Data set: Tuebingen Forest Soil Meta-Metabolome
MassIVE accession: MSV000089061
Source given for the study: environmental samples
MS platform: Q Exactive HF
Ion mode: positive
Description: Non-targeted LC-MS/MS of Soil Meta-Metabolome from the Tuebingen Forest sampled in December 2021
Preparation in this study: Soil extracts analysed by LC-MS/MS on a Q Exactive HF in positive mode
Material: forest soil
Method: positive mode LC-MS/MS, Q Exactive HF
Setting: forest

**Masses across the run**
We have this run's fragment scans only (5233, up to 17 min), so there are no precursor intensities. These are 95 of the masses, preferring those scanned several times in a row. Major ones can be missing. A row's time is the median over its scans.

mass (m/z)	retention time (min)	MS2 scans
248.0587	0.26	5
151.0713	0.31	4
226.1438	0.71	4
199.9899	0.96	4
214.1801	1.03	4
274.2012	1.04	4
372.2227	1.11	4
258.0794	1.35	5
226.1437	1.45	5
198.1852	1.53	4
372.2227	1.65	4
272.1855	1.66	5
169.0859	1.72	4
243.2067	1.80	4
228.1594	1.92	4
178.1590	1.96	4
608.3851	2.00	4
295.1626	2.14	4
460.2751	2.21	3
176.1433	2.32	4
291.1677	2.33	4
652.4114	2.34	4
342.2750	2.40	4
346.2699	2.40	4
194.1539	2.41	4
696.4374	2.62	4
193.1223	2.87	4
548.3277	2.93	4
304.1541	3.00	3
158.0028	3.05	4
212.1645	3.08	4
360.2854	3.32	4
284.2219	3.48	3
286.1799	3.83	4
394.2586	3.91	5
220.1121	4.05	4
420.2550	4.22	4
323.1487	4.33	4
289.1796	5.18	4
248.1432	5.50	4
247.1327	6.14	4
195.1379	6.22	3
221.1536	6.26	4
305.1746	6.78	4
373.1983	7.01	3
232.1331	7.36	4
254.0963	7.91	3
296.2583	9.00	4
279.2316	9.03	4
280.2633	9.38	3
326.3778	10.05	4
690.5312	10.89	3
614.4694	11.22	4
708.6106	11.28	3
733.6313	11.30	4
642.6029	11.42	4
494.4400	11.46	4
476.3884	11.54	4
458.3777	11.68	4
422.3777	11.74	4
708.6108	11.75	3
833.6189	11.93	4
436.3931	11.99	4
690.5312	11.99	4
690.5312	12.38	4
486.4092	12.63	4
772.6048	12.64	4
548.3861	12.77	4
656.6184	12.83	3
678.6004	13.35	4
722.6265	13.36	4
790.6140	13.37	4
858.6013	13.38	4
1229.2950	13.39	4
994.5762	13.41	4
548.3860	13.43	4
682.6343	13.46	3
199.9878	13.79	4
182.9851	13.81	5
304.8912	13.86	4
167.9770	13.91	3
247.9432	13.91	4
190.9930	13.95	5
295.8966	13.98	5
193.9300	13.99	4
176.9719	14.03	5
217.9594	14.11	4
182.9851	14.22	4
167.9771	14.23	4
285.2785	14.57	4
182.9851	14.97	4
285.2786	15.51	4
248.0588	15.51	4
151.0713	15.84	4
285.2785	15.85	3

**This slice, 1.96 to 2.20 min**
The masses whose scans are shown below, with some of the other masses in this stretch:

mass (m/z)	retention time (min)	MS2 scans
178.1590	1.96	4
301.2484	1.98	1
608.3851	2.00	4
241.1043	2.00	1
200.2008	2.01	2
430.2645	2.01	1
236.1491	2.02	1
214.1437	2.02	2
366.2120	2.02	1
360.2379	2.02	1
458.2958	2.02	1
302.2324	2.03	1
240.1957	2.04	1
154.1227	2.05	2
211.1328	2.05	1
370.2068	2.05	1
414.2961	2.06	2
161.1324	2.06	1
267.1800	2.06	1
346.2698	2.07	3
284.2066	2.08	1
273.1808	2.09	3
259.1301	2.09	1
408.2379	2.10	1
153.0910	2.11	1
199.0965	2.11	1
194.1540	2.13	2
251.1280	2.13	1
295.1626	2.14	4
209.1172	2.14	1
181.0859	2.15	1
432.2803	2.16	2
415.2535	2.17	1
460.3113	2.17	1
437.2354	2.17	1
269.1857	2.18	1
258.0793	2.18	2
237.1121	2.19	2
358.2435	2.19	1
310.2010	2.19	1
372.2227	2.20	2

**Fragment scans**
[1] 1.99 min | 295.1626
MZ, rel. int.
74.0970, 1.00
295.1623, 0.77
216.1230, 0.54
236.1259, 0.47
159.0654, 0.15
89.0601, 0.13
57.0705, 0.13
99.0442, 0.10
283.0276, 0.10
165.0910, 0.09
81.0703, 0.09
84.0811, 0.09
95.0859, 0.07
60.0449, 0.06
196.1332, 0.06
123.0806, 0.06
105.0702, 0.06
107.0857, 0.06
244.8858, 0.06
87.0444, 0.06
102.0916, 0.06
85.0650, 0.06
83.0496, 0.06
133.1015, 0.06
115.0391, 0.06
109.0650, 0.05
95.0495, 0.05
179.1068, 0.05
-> The ion is C13H24N2NaO4+. This ion alone may not settle the call.

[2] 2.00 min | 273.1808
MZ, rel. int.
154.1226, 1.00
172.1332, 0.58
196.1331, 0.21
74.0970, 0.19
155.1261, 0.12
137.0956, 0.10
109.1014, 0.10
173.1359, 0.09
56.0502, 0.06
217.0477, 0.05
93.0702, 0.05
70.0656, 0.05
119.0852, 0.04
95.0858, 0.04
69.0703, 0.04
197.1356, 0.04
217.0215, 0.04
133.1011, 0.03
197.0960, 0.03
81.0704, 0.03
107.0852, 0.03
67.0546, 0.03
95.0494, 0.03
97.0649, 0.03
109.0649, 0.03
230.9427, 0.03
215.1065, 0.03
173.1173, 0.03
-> The ion is C13H25N2O4+.

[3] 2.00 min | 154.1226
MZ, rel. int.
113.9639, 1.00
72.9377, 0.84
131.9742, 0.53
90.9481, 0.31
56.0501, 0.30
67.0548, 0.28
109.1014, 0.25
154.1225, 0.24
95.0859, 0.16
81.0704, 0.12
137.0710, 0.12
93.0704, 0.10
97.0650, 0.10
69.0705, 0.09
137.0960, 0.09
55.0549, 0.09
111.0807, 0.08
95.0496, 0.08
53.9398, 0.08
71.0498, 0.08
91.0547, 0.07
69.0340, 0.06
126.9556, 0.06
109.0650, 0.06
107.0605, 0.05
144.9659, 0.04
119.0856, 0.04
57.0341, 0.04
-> Losses from the precursor: CH3NO to 109.1014. Assigned ions: 109.1014 C8H13+, 95.0859 C7H11+, 93.0704 C7H9+, 81.0704 C6H9+, 67.0548 C5H7+, 56.0501 C3H6N+. The ion is C9H16NO+. Some main peaks are unassigned, so the spectrum may be mixed.

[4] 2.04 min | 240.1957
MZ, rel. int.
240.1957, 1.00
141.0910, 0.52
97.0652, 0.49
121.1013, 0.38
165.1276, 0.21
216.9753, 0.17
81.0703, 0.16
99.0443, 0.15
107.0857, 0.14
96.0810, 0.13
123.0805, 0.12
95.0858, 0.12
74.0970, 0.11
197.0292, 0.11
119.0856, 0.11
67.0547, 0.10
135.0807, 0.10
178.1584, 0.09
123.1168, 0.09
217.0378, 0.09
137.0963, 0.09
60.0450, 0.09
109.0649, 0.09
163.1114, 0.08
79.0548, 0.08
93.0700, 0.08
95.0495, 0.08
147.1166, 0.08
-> The ion is C14H26NO2+.

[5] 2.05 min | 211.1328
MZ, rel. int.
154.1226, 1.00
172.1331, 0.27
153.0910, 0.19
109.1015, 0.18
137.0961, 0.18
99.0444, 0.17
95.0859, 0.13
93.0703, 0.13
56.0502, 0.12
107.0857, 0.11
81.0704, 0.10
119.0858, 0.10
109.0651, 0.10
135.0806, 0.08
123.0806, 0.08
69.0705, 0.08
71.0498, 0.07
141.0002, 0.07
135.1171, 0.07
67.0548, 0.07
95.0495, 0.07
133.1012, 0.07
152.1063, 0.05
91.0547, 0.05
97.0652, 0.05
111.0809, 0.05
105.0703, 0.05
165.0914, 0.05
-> Assigned ions: 153.0910 C9H13O2+, 137.0961 C9H13O+, 109.1015 C8H13+. Ion C12H19O3+, likely [M+H]+ of C12H18O3; structure open. Some main peaks are unassigned, so the spectrum may be mixed.

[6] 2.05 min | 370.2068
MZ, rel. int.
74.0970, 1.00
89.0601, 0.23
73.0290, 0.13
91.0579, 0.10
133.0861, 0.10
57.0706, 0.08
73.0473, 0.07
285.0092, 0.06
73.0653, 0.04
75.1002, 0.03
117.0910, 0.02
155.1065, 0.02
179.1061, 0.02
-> By mass alone: 89.0601 C4H9O2+, 74.0970 C4H12N+, 73.0290 C3H5O2+. Commonly read as 89.0601 (polyethylene glycol unit), though other structures fit. Tentative formulas, best first: C15H32NO9+ 0.61.

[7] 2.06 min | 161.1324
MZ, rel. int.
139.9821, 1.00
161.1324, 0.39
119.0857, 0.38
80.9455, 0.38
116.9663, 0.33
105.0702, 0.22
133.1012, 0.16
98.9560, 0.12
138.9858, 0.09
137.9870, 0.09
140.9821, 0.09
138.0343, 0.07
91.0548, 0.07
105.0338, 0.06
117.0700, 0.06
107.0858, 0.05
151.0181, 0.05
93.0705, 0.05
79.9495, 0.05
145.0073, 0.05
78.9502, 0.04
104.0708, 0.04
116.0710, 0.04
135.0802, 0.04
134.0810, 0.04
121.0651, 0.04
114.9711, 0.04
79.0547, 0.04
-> Losses from the precursor: C3H6 to 119.0857, C4H8 to 105.0702. The ion is C12H17+. Some main peaks are unassigned, so the spectrum may be mixed.

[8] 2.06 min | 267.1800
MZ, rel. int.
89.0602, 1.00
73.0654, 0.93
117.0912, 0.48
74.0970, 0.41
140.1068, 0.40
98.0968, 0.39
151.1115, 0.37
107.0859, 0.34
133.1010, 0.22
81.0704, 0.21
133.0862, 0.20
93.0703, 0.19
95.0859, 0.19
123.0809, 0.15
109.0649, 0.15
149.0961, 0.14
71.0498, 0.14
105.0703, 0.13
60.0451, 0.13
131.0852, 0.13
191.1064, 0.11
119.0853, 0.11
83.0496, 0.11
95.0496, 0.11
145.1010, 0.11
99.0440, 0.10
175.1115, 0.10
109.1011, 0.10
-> Fragment formulas: 151.1115 C10H15O+, 117.0912 C6H13O2+, 107.0859 C8H11+, 89.0602 C4H9O2+, 81.0704 C6H9+, 73.0654 C4H9O+. Ion C12H27O6+, likely [M+H]+ of C12H26O6; structure open.
Possible structures for C12H26O6 [M+H]+ (probability):
- 3,6,9,12,15-Pentaoxaheptadecan-1-ol, CCOCCOCCOCCOCCOCCO, p=26%
- not listed, p=74%

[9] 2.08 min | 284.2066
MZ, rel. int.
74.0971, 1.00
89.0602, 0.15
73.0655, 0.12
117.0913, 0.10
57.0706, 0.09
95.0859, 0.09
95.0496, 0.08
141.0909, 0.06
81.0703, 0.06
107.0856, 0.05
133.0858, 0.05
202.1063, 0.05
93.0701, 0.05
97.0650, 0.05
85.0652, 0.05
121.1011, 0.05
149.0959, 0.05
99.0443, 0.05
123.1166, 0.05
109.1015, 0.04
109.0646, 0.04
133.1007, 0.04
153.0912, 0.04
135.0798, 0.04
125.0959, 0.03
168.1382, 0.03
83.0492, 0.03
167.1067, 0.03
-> Comes out with scan 8, and the two masses fit one molecule, C12H26O6, as [M+H]+ there and [M+NH4]+ here. That would make the ion C12H30NO6+.

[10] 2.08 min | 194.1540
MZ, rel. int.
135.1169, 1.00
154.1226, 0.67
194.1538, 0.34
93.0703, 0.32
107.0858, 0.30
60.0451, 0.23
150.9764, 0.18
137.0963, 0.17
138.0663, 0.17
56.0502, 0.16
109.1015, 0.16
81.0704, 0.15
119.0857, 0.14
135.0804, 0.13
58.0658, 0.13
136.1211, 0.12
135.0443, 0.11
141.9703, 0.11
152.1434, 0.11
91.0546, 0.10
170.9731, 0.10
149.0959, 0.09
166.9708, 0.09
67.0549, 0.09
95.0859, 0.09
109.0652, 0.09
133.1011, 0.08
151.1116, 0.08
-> Fragment formulas: 154.1226 C9H16NO+, 135.1169 C10H15+, 107.0858 C8H11+, 93.0703 C7H9+. The ion is C12H20NO+.

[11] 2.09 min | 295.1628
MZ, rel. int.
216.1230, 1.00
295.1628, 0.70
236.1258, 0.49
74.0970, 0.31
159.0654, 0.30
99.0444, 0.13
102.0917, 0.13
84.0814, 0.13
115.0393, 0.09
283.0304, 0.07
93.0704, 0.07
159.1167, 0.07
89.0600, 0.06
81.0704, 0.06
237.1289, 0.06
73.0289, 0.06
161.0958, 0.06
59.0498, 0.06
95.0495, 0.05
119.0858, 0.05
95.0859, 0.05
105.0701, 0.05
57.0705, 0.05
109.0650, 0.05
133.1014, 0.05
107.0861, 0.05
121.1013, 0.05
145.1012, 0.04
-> The ion is C13H24N2NaO4+. This ion alone may not settle the call.

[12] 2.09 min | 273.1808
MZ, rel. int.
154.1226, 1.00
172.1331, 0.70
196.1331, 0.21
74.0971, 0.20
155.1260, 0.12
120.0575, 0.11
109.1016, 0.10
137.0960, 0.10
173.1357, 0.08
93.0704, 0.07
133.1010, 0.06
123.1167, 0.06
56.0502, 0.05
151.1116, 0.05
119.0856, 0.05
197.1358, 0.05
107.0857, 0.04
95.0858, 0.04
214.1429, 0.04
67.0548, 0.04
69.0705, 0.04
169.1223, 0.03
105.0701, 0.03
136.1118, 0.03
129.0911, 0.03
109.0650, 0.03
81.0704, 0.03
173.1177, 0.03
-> The ion is C13H25N2O4+.

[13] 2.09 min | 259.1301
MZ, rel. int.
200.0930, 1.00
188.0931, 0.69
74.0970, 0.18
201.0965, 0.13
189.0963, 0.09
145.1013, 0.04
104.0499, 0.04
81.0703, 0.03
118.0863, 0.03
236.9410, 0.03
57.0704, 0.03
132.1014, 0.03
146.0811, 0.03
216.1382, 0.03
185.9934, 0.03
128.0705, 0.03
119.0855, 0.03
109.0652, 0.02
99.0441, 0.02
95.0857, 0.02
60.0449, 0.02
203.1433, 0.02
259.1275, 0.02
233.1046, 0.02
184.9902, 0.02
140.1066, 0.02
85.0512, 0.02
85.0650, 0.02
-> No confident match or formula.

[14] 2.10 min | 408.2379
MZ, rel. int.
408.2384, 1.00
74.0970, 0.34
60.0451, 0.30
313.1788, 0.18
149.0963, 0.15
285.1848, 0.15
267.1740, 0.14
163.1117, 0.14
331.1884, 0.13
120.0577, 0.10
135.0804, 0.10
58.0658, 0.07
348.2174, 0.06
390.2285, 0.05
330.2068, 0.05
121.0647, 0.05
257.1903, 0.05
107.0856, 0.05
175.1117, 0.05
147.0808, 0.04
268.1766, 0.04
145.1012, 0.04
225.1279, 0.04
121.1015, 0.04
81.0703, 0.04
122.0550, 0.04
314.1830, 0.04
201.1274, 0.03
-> The ion is C22H34NO6+.

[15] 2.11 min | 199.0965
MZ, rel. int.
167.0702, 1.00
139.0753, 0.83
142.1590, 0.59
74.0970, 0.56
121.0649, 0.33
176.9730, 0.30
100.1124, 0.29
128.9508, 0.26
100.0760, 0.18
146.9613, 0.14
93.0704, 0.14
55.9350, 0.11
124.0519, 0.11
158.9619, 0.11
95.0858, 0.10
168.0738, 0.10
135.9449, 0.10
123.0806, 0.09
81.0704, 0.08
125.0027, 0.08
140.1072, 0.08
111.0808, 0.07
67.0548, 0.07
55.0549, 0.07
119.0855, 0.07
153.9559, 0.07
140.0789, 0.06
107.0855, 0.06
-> Losses from the precursor: CH4O to 167.0702, C2H4O2 to 139.0753. Ion C10H15O4+, likely [M+H]+ of C10H14O4; structure open. Some main peaks are unassigned, so the spectrum may be mixed.

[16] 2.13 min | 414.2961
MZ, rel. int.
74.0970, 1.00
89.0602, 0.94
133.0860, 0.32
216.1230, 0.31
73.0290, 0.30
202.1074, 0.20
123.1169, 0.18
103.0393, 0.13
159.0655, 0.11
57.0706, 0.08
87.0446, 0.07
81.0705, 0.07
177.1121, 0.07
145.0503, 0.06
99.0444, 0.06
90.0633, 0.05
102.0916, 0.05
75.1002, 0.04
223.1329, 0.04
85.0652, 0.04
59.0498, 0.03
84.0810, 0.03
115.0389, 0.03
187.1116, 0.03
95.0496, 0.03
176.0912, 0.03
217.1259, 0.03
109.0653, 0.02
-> By mass alone: 159.0655 C7H11O4+, 123.1169 C9H15+, 103.0393 C4H7O3+, 89.0602 C4H9O2+, 73.0290 C3H5O2+. Commonly read as 89.0602 (polyethylene glycol unit), though other structures fit.

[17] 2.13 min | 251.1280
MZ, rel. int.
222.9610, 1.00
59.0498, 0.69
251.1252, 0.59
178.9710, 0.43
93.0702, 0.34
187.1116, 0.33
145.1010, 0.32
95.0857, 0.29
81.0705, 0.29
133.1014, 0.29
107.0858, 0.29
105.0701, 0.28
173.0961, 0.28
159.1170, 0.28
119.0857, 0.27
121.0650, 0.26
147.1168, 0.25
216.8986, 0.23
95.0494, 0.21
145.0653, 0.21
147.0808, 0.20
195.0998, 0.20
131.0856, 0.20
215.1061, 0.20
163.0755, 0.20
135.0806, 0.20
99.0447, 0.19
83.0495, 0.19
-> Losses from the precursor: CH2O2 + H2O to 187.1116, C5H8O4 to 119.0857, C6H10O4 to 105.0701. By mass alone: 107.0858 C8H11+, 105.0701 C8H9+, 95.0857 C7H11+, 93.0702 C7H9+, 81.0705 C6H9+.

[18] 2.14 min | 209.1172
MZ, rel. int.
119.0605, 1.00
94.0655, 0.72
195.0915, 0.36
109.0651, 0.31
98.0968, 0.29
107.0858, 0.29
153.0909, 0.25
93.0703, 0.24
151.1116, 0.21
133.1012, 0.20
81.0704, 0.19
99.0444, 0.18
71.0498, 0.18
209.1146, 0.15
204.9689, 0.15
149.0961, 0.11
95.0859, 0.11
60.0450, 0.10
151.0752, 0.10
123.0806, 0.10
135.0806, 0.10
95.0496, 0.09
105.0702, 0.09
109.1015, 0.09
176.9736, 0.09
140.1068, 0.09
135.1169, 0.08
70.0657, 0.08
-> Losses from the precursor: C2H4O2 to 149.0961. The ion is C12H17O3+. Some main peaks are unassigned, so the spectrum may be mixed.

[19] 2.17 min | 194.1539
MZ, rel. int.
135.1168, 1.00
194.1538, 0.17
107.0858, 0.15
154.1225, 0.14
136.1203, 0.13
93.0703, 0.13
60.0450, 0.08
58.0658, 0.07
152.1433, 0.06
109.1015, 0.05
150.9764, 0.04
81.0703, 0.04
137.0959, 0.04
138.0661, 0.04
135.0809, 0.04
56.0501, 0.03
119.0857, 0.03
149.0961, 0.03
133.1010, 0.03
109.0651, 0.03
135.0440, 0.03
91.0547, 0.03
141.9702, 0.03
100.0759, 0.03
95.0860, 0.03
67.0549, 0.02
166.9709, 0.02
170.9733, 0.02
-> Fragment formulas: 135.1168 C10H15+, 107.0858 C8H11+. The ion is C12H20NO+.

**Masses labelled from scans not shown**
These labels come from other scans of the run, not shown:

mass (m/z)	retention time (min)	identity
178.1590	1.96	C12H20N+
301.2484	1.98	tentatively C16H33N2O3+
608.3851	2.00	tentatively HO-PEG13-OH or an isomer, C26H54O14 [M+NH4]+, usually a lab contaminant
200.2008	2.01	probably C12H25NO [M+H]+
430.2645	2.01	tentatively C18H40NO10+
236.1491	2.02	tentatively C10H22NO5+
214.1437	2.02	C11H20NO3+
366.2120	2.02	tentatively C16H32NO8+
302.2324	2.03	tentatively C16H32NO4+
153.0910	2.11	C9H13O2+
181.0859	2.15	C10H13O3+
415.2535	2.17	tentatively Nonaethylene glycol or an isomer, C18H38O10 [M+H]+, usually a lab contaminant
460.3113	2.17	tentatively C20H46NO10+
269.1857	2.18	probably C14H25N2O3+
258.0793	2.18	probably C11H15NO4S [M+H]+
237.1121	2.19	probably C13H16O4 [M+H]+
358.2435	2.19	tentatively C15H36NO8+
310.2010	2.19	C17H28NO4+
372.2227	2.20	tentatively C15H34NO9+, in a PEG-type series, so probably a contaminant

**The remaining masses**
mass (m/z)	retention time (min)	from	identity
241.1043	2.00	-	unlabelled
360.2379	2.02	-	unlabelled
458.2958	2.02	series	probably an ethoxylated polymer, one of a series 44.026 Da apart in neutral mass
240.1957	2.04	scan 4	C14H26NO2+
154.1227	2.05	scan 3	probably C9H16NO+ (the spectrum may be mixed)
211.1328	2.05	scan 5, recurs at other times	probably C12H18O3 [M+H]+ (the spectrum may be mixed) (perhaps background, or a peak's tail)
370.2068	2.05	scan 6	unlabelled
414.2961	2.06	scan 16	unlabelled
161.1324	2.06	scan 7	probably C12H17+ (the spectrum may be mixed)
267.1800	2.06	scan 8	probably C12H26O6 [M+H]+
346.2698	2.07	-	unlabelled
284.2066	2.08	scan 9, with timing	probably [M+NH4]+ of the molecule that gives 267.1800 (C12H26O6)
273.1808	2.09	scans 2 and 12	C13H25N2O4+
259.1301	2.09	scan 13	unlabelled
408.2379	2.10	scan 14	C22H34NO6+
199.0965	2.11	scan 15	probably C10H14O4 [M+H]+ (the spectrum may be mixed)
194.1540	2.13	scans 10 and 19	C12H20NO+
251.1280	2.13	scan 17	unlabelled
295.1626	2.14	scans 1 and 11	probably C13H24N2NaO4+
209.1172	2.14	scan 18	probably C12H17O3+ (the spectrum may be mixed)
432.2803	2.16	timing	probably [M+NH4]+ of the molecule that gives 415.2535 (tentatively Nonaethylene glycol or an isomer), usually a lab contaminant
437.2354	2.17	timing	probably [M+Na]+ of the molecule that gives 415.2535 (tentatively Nonaethylene glycol or an isomer), usually a lab contaminant

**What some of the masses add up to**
- At 2.06 min, 2 masses probably come from one molecule, C12H26O6: 267.1800 [M+H]+ and 284.2066 [M+NH4]+.
- At 2.17 min, 3 masses probably come from one molecule, tentatively Nonaethylene glycol or an isomer (C18H38O10), usually a lab contaminant: 415.2535 [M+H]+, 437.2354 [M+Na]+ and 432.2803 [M+NH4]+.